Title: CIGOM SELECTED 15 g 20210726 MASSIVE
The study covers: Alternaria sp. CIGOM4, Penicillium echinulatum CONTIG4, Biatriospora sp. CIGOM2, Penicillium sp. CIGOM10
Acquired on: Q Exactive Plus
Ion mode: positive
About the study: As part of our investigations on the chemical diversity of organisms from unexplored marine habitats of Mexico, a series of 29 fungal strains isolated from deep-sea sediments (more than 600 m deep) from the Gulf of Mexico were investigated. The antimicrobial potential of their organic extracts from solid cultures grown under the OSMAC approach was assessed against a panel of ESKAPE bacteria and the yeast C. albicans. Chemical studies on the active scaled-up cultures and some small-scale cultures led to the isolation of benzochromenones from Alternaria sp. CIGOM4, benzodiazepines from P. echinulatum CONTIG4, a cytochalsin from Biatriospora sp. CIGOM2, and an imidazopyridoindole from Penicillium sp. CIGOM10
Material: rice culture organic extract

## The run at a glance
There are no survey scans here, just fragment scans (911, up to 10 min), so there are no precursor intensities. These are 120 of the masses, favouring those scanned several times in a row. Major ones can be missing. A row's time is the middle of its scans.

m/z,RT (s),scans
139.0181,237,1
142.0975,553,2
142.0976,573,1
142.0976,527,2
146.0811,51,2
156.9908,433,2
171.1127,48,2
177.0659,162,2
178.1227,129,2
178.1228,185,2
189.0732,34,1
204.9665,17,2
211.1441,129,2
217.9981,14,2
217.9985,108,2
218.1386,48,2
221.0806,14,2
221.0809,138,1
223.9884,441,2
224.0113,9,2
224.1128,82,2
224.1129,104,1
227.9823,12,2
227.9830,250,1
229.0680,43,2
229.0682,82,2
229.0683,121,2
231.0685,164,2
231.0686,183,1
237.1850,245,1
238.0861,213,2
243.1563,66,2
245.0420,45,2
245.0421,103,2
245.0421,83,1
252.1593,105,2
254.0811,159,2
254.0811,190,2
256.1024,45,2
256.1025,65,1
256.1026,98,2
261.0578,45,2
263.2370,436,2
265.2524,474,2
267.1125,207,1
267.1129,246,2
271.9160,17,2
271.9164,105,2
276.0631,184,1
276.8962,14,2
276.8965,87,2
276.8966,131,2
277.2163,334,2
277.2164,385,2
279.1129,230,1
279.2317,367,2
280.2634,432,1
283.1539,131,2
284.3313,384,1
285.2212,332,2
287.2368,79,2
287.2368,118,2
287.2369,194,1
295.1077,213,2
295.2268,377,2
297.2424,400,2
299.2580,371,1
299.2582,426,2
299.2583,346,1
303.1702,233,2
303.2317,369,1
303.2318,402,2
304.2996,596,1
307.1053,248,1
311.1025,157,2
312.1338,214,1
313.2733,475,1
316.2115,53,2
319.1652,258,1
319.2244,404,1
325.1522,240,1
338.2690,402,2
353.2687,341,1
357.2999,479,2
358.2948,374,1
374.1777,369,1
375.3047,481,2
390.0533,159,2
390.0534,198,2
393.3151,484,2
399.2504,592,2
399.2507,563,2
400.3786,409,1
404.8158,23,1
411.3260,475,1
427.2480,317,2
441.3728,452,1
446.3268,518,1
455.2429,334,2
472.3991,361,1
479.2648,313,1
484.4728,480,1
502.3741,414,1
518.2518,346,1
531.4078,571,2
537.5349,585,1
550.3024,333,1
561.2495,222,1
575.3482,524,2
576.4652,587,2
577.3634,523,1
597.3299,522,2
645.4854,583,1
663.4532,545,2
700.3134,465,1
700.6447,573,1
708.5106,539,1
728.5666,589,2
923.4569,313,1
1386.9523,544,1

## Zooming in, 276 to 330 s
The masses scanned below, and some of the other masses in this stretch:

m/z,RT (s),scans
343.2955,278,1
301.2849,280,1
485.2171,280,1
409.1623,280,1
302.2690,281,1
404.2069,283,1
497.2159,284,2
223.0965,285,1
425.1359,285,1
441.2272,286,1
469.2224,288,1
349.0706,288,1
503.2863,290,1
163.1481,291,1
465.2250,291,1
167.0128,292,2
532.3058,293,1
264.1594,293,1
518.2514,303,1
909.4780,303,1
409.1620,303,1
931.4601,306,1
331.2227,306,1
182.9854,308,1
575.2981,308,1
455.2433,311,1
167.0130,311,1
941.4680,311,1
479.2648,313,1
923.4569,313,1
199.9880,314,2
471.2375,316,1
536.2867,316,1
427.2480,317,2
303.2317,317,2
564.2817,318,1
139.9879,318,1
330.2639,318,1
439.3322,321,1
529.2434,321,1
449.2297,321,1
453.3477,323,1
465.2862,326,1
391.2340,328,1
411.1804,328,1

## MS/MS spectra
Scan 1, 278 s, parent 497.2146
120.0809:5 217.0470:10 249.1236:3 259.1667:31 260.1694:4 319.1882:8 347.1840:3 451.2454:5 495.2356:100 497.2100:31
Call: Best ion formula, uncertain: C26H34NaO8+. This scan alone may not settle the call.

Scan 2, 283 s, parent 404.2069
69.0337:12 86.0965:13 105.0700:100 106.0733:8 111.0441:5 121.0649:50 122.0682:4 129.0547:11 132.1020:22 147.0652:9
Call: Ion formula C22H30NO6+; adduct and structure open. (p = 1.00).
Peaks:
  147.0652 = C6H11O4+
  129.0547 = C6H9O3+
  121.0649 = C8H9O+
  111.0441 = C6H7O2+
  105.0700 = C8H9+
  69.0337 = C4H5O+

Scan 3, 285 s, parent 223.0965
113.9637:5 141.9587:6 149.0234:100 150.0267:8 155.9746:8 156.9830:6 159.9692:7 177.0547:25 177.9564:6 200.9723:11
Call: Diethyl phthalate, CCOC(=O)c1ccccc1C(=O)OCC; C12H14O4, [M+H]+. No standard was run. (p = 0.90). Class: Benzene and substituted derivatives.
Possible structures for C12H14O4 [M+H]+ (probability):
  Diethyl phthalate, CCOC(=O)c1ccccc1C(=O)OCC 90%
  other 10%
Peaks:
  177.0547 = C10H9O3+ (loss of C2H6O)
  149.0234 = C8H5O3+ (loss of C4H10O)

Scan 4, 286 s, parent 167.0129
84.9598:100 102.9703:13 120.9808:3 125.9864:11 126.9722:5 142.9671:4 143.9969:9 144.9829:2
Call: Reads as inorganic or metal-containing ion. (p = 0.80)

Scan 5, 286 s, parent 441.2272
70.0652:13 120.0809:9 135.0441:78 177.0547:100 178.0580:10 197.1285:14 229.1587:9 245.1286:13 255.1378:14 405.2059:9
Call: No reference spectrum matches. No confident formula. Fragments with one fitting formula: 120.0809 C8H10N+, 70.0652 C4H8N+.

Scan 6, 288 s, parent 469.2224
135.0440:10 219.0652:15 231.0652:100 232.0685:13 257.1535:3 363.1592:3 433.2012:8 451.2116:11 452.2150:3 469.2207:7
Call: Likely formula C27H32O7 ([M+H]+, ion C27H33O7+). (p = 0.95).
Possible structures for C27H32O7 [M+H]+ (probability):
  Terreulactone C, COc1ccc(-c2cc3c(c(=O)o2)CC2(O)C(C)(CCC4(O)C(C)(C)C(=O)CCC24C)O3)cc1 27%
  COc1ccc(-c2cc3c(c(=O)o2)CC2(O)C(C)(CCC4(O)C(C)(C)CCC(=O)C42C)O3)cc1 9%
  Yaminterritrem B, COc1ccc(-c2cc(=O)c3c(o2)OC2(C)CCC4(O)C5(CCC(O)(OC5)C4(C)C)C2C3)cc1 7%
  COc1ccc(-c2cc3c(c(=O)o2)CC2C(C)(CCC4(O)C(C)(C)C(O)CC(=O)C24C)O3)cc1 5%
  other 52%
Peaks:
  469.2207 = C27H33O7+ (precursor)
  451.2116 = C27H31O6+ (loss of H2O)
  433.2012 = C27H29O5+ (loss of 2 H2O)
  231.0652 = C13H11O4+
  219.0652 = C12H11O4+
  135.0440 = C8H7O2+

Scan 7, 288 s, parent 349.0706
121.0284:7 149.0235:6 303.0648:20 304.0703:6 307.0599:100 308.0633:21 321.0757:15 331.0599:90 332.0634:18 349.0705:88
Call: Likely formula C20H12O6 ([M+H]+, ion C20H13O6+). (p = 0.76).
Possible structures for C20H12O6 [M+H]+ (probability):
  Sphaerolone, O=C1C=C2OC3(O)CC(=O)c4c(O)cccc4C3=C2c2cccc(O)c21 5%
  8-acetyl-1,6,11-trihydroxytetracene-5,12-dione, CC(=O)c1ccc2c(O)c3c(c(O)c2c1)C(=O)c1cccc(O)c1C3=O 3%
  O=C1C2=C3C(=O)c4c(O)cccc4C3(O)CC2C(=O)c2c(O)cccc21 3%
  other 89%
Peaks:
  349.0705 = C20H13O6+ (precursor)
  331.0599 = C20H11O5+ (loss of H2O)
  321.0757 = C19H13O5+ (loss of CO)
  307.0599 = C18H11O5+ (loss of C2H2O)
  303.0648 = C19H11O4+ (loss of CH2O2)
  149.0235 = C8H5O3+
  121.0284 = C7H5O2+

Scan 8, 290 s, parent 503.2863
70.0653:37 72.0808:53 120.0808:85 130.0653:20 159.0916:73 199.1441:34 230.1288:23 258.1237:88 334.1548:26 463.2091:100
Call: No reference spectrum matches. No confident formula. Fragments with one fitting formula: 159.0916 C10H11N2+, 130.0653 C9H8N+, 120.0808 C8H10N+, 72.0808 C4H10N+, 70.0653 C4H8N+.

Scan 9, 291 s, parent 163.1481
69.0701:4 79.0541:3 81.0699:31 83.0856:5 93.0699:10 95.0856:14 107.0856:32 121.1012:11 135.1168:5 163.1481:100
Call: Ion formula C12H19+; adduct and structure open. (p = 1.00).
Peaks:
  163.1481 = C12H19+ (precursor)
  135.1168 = C10H15+ (loss of C2H4)
  121.1012 = C9H13+ (loss of C3H6)
  107.0856 = C8H11+ (loss of C4H8)
  95.0856 = C7H11+ (loss of C5H8)
  93.0699 = C7H9+ (loss of C5H10)
  83.0856 = C6H11+ (loss of C6H8)
  81.0699 = C6H9+ (loss of C6H10)
  79.0541 = C6H7+ (loss of C6H12)
  69.0701 = C5H9+ (loss of C7H10)

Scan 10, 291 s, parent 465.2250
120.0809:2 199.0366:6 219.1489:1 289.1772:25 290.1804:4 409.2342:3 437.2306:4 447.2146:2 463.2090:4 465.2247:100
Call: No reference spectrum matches. Ranked ion formulas (unconfirmed): C24H37N2O3S2+, score 0.14. Neutral losses: CO to 437.2306. Fragments with one fitting formula: 120.0809 C8H10N+.

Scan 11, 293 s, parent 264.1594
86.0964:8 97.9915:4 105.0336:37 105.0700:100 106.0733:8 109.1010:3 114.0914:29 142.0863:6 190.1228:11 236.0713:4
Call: Likely formula C15H21NO3 ([M+H]+, ion C15H22NO3+). (p = 0.98). Class: Carboxylic acids and derivatives.
Possible structures for C15H21NO3 [M+H]+ (probability):
  CC(C)CC(NC=O)C(=O)OCCc1ccccc1 (in silico) 7%
  CCC(C)C(NC=O)C(=O)OCCc1ccccc1 (in silico) 3%
  other 90%
Peaks:
  190.1228 = C12H16NO+ (loss of C3H6O2)
  142.0863 = C7H12NO2+
  114.0914 = C6H12NO+
  105.0700 = C8H9+
  105.0336 = C7H5O+
  86.0964 = C5H12N+

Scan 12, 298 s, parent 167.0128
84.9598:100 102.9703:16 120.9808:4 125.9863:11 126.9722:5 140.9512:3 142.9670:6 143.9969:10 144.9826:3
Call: Reads as inorganic or metal-containing ion. (p = 0.80)

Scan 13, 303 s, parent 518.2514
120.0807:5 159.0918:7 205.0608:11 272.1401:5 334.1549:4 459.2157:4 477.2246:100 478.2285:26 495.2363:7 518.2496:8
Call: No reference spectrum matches. No confident formula. Fragments with one fitting formula: 159.0918 C10H11N2+, 120.0807 C8H10N+.

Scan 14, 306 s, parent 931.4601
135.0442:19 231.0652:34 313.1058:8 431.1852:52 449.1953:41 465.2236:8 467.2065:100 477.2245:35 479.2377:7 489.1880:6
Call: Likely formula C27H34O6 ([2M+Na]+, ion C54H68NaO12+). This ion alone may not settle the call. (p = 0.88).
Peaks:
  489.1880 = C27H30NaO7+
  479.2377 = C36H31O+
  477.2245 = C27H34NaO6+
  467.2065 = C27H31O7+
  465.2236 = C26H34NaO6+
  431.1852 = C27H27O5+
  313.1058 = C16H18NaO5+
  231.0652 = C13H11O4+
  135.0442 = C8H7O2+

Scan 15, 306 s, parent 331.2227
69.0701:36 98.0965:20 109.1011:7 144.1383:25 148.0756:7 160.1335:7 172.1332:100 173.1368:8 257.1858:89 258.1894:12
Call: Best ion formula, uncertain: C16H31N2O5+. The call may need more than this one scan. (p = 0.55).
Possible structures for C16H30N2O5 [M+H]+ (probability):
  CCCCCCCCCC(O)CC(=O)NCC(=O)NCC(=O)O (in silico) 11%
  other 89%
Peaks:
  257.1858 = C13H25N2O3+ (loss of C3H6O2)
  172.1332 = C9H18NO2+
  160.1335 = C8H18NO2+
  148.0756 = C9H10NO+
  144.1383 = C8H18NO+
  109.1011 = C8H13+
  98.0965 = C6H12N+
  69.0701 = C5H9+

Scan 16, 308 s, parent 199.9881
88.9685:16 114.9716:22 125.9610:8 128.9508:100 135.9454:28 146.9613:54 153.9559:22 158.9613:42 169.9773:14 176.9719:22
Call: Reads as inorganic or metal-containing ion. (p = 0.80)

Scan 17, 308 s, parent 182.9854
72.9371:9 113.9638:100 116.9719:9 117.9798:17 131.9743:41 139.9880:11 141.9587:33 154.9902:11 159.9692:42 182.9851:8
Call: Reads as inorganic or metal-containing ion. (p = 0.80)

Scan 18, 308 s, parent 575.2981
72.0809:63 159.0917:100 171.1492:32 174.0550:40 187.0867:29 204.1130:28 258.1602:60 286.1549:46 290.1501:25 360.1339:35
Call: Likely formula C31H38N6O5 ([M+H]+, ion C31H39N6O5+). (p = 0.79). Class: Carboxylic acids and derivatives.
Peaks:
  360.1339 = C21H18N3O3+
  290.1501 = C15H20N3O3+
  286.1549 = C16H20N3O2+
  258.1602 = C15H20N3O+
  204.1130 = C11H14N3O+
  187.0867 = C11H11N2O+
  174.0550 = C10H8NO2+
  171.1492 = C9H19N2O+
  159.0917 = C10H11N2+
  72.0809 = C4H10N+

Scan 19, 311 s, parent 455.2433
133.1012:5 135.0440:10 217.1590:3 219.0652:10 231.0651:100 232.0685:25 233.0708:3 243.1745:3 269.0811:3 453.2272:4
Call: Comes out with scan 14, and the two masses fit one molecule, C27H34O6, as [2M+Na]+ there and [M+H]+ here. So this ion is probably C27H35O6+.
Possible structures for C27H34O6 [M+H]+ (probability):
  3-epiarigsugacin E, COc1ccc(-c2cc3c(c(=O)o2)CC2C(C)(CCC4(O)C(C)(C)C(O)CCC24C)O3)cc1 15%
  other 85%
Peaks:
  231.0651 = C13H11O4+
  219.0652 = C12H11O4+
  135.0440 = C8H7O2+
  133.1012 = C10H13+

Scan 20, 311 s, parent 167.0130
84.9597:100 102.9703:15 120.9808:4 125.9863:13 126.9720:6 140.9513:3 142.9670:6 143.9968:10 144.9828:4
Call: Reads as inorganic or metal-containing ion. (p = 0.80)

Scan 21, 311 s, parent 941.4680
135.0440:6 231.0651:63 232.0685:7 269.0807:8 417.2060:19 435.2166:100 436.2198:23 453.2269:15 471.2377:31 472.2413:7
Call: Ion formula C54H69O14+; adduct and structure open. (p = 0.99).
Possible structures for C27H34O7 [2M+H]+ (probability):
  Arigsugacin I, COc1ccc(-c2cc3c(c(=O)o2)CC2(O)C(C)(CCC4(O)C(C)(C)C(O)CCC24C)O3)cc1 19%
  COc1ccc(-c2cc3c(c(=O)o2)C(O)C2C(C)(CCC4(O)C(C)(C)C(O)CCC24C)O3)cc1 (in silico) 4%
  other 77%
Peaks:
  471.2377 = C27H35O7+
  453.2269 = C27H33O6+
  435.2166 = C27H31O5+
  417.2060 = C27H29O4+
  269.0807 = C16H13O4+
  231.0651 = C13H11O4+
  135.0440 = C8H7O2+

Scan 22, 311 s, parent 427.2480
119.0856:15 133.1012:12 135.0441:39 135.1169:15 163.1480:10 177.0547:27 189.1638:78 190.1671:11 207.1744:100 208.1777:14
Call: Best ion formula, uncertain: C26H35O5+. (p = 0.77).
Peaks:
  207.1744 = C14H23O+
  189.1638 = C14H21+
  177.0547 = C10H9O3+
  163.1480 = C12H19+
  135.1169 = C10H15+
  135.0441 = C8H7O2+
  133.1012 = C10H13+
  119.0856 = C9H11+

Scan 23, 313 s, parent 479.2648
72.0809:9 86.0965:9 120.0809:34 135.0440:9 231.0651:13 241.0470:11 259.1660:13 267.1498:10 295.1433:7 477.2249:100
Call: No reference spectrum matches. No confident formula. Fragments with one fitting formula: 120.0809 C8H10N+, 86.0965 C5H12N+, 72.0809 C4H10N+.

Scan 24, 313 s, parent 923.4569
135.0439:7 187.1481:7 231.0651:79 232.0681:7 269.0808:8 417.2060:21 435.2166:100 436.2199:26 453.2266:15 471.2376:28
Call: Best ion formula, uncertain: C54H67O13+. This ion alone may not settle the call. (p = 0.88).
Peaks:
  471.2376 = C27H35O7+
  453.2266 = C27H33O6+
  435.2166 = C27H31O5+
  417.2060 = C27H29O4+
  269.0808 = C16H13O4+
  231.0651 = C13H11O4+
  187.1481 = C14H19+
  135.0439 = C8H7O2+

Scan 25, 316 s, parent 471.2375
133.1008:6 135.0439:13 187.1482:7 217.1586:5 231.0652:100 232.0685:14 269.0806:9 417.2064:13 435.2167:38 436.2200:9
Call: Ion formula C27H35O7+; adduct and structure open. (p = 1.00).
Peaks:
  435.2167 = C27H31O5+ (loss of 2 H2O)
  417.2064 = C27H29O4+ (loss of 3 H2O)
  269.0806 = C16H13O4+
  231.0652 = C13H11O4+
  217.1586 = C15H21O+
  187.1482 = C14H19+
  135.0439 = C8H7O2+
  133.1008 = C10H13+

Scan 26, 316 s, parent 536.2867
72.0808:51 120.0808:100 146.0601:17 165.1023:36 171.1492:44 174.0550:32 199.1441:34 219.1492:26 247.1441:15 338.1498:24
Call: Likely formula C29H37N5O5 ([M+H]+, ion C29H38N5O5+). (p = 0.83).
Peaks:
  338.1498 = C19H20N3O3+
  247.1441 = C14H19N2O2+
  219.1492 = C13H19N2O+
  199.1441 = C10H19N2O2+
  174.0550 = C10H8NO2+
  171.1492 = C9H19N2O+
  165.1023 = C9H13N2O+
  146.0601 = C9H8NO+
  120.0808 = C8H10N+
  72.0808 = C4H10N+

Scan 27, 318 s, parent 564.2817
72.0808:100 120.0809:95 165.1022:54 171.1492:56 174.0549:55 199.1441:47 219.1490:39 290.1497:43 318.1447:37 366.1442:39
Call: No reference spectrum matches. Ranked ion formulas (unconfirmed): C30H38N5O6+, score 0.17. Fragments with one fitting formula: 171.1492 C9H19N2O+, 165.1022 C9H13N2O+, 120.0809 C8H10N+, 72.0808 C4H10N+.

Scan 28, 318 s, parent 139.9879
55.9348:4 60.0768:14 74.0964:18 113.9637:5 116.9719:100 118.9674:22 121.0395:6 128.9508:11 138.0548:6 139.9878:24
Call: Reads as inorganic or metal-containing ion. (p = 0.80)

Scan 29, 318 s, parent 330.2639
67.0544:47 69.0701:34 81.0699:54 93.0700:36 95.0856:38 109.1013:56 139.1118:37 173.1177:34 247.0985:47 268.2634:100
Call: Ion formula C18H36NO4+; adduct and structure open. (p = 1.00).
Peaks:
  268.2634 = C17H34NO+ (loss of CH2O3)
  173.1177 = C9H17O3+
  139.1118 = C9H15O+
  109.1013 = C8H13+
  95.0856 = C7H11+
  93.0700 = C7H9+
  81.0699 = C6H9+
  69.0701 = C5H9+
  67.0544 = C5H7+

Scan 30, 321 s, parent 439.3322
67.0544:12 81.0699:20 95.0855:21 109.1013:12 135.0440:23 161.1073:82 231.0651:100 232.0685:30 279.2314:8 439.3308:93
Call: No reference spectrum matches. No confident formula. Fragments with one fitting formula: 161.1073 C10H13N2+, 109.1013 C8H13+, 95.0855 C7H11+, 81.0699 C6H9+, 67.0544 C5H7+.

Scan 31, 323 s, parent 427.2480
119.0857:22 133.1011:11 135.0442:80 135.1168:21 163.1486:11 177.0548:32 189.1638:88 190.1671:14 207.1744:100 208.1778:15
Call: Best ion formula, uncertain: C26H35O5+. (p = 0.77).
Peaks:
  207.1744 = C14H23O+
  189.1638 = C14H21+
  177.0548 = C10H9O3+
  163.1486 = C12H19+
  135.1168 = C10H15+
  135.0442 = C8H7O2+
  133.1011 = C10H13+
  119.0857 = C9H11+

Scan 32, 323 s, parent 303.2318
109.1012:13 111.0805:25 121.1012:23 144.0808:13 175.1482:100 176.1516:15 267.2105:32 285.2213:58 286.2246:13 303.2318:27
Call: Ion formula C20H31O2+; adduct and structure open. (p = 1.00).
Peaks:
  303.2318 = C20H31O2+ (precursor)
  285.2213 = C20H29O+ (loss of H2O)
  267.2105 = C20H27+ (loss of 2 H2O)
  175.1482 = C13H19+
  121.1012 = C9H13+
  111.0805 = C7H11O+
  109.1012 = C8H13+

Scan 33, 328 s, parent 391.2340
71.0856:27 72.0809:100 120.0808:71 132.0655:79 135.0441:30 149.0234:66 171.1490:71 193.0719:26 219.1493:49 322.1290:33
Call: Best ion formula, uncertain: C20H31N4O4+. (p = 0.53).
Peaks:
  219.1493 = C13H19N2O+
  193.0719 = C8H9N4O2+
  171.1490 = C9H19N2O+
  149.0234 = C8H5O3+
  135.0441 = C8H7O2+
  132.0655 = C5H10NO3+
  120.0808 = C8H10N+
  72.0809 = C4H10N+
  71.0856 = C5H11+

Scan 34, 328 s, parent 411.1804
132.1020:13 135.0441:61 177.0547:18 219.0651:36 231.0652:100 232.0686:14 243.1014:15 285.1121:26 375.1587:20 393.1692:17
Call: The ion is best explained as C24H27O6+.
Peaks:
  393.1692 = C24H25O5+ (loss of H2O)
  375.1587 = C24H23O4+ (loss of 2 H2O)
  285.1121 = C17H17O4+
  243.1014 = C15H15O3+
  231.0652 = C13H11O4+
  219.0651 = C12H11O4+
  177.0547 = C10H9O3+
  135.0441 = C8H7O2+

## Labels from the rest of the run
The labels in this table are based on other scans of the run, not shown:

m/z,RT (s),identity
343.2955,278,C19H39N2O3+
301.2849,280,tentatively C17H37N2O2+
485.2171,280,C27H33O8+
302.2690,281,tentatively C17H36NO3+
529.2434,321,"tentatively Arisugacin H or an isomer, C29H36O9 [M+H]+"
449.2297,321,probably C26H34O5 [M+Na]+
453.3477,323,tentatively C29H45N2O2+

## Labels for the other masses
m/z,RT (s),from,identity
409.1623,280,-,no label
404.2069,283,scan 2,C22H30NO6+
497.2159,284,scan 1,tentatively C26H34NaO8+
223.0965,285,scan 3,"Diethyl phthalate, C12H14O4 [M+H]+, usually a lab contaminant"
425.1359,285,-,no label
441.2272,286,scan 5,no label
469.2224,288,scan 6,probably C27H32O7 [M+H]+
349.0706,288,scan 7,probably C20H12O6 [M+H]+
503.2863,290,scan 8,no label
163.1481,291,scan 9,C12H19+
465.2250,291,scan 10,no label
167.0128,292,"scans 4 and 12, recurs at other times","probably an inorganic or metal-containing ion (perhaps background, or a peak's tail)"
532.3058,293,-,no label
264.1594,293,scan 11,probably C15H21NO3 [M+H]+
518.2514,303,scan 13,no label
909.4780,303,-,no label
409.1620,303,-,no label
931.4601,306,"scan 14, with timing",probably [2M+Na]+ of the molecule that gives 455.2433 (C27H34O6)
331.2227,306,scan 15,tentatively C16H31N2O5+
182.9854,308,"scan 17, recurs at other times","probably an inorganic or metal-containing ion (perhaps background, or a peak's tail)"
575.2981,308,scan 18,probably C31H38N6O5 [M+H]+
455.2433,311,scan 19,probably C27H34O6 [M+H]+
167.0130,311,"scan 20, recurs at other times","probably an inorganic or metal-containing ion (perhaps background, or a peak's tail)"
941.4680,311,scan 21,C54H69O14+
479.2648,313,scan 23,no label
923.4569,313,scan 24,tentatively C54H67O13+
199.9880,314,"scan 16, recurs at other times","probably an inorganic or metal-containing ion (perhaps background, or a peak's tail)"
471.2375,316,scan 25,C27H35O7+
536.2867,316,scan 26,probably C29H37N5O5 [M+H]+
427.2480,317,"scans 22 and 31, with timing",probably [M+H]+ of the molecule that gives 449.2297 (C26H34O5)
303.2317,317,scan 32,C20H31O2+
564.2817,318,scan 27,no label
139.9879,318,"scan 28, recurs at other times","probably an inorganic or metal-containing ion (perhaps background, or a peak's tail)"
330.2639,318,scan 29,C18H36NO4+
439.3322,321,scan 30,no label
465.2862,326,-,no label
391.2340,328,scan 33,tentatively C20H31N4O4+
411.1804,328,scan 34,C24H27O6+

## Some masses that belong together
- At 311 s, 2 masses probably come from one molecule, C27H34O6: 455.2433 [M+H]+ and 931.4601 [2M+Na]+.
- At 321 s, 2 masses probably come from one molecule, C26H34O5: 449.2297 [M+Na]+ and 427.2480 [M+H]+.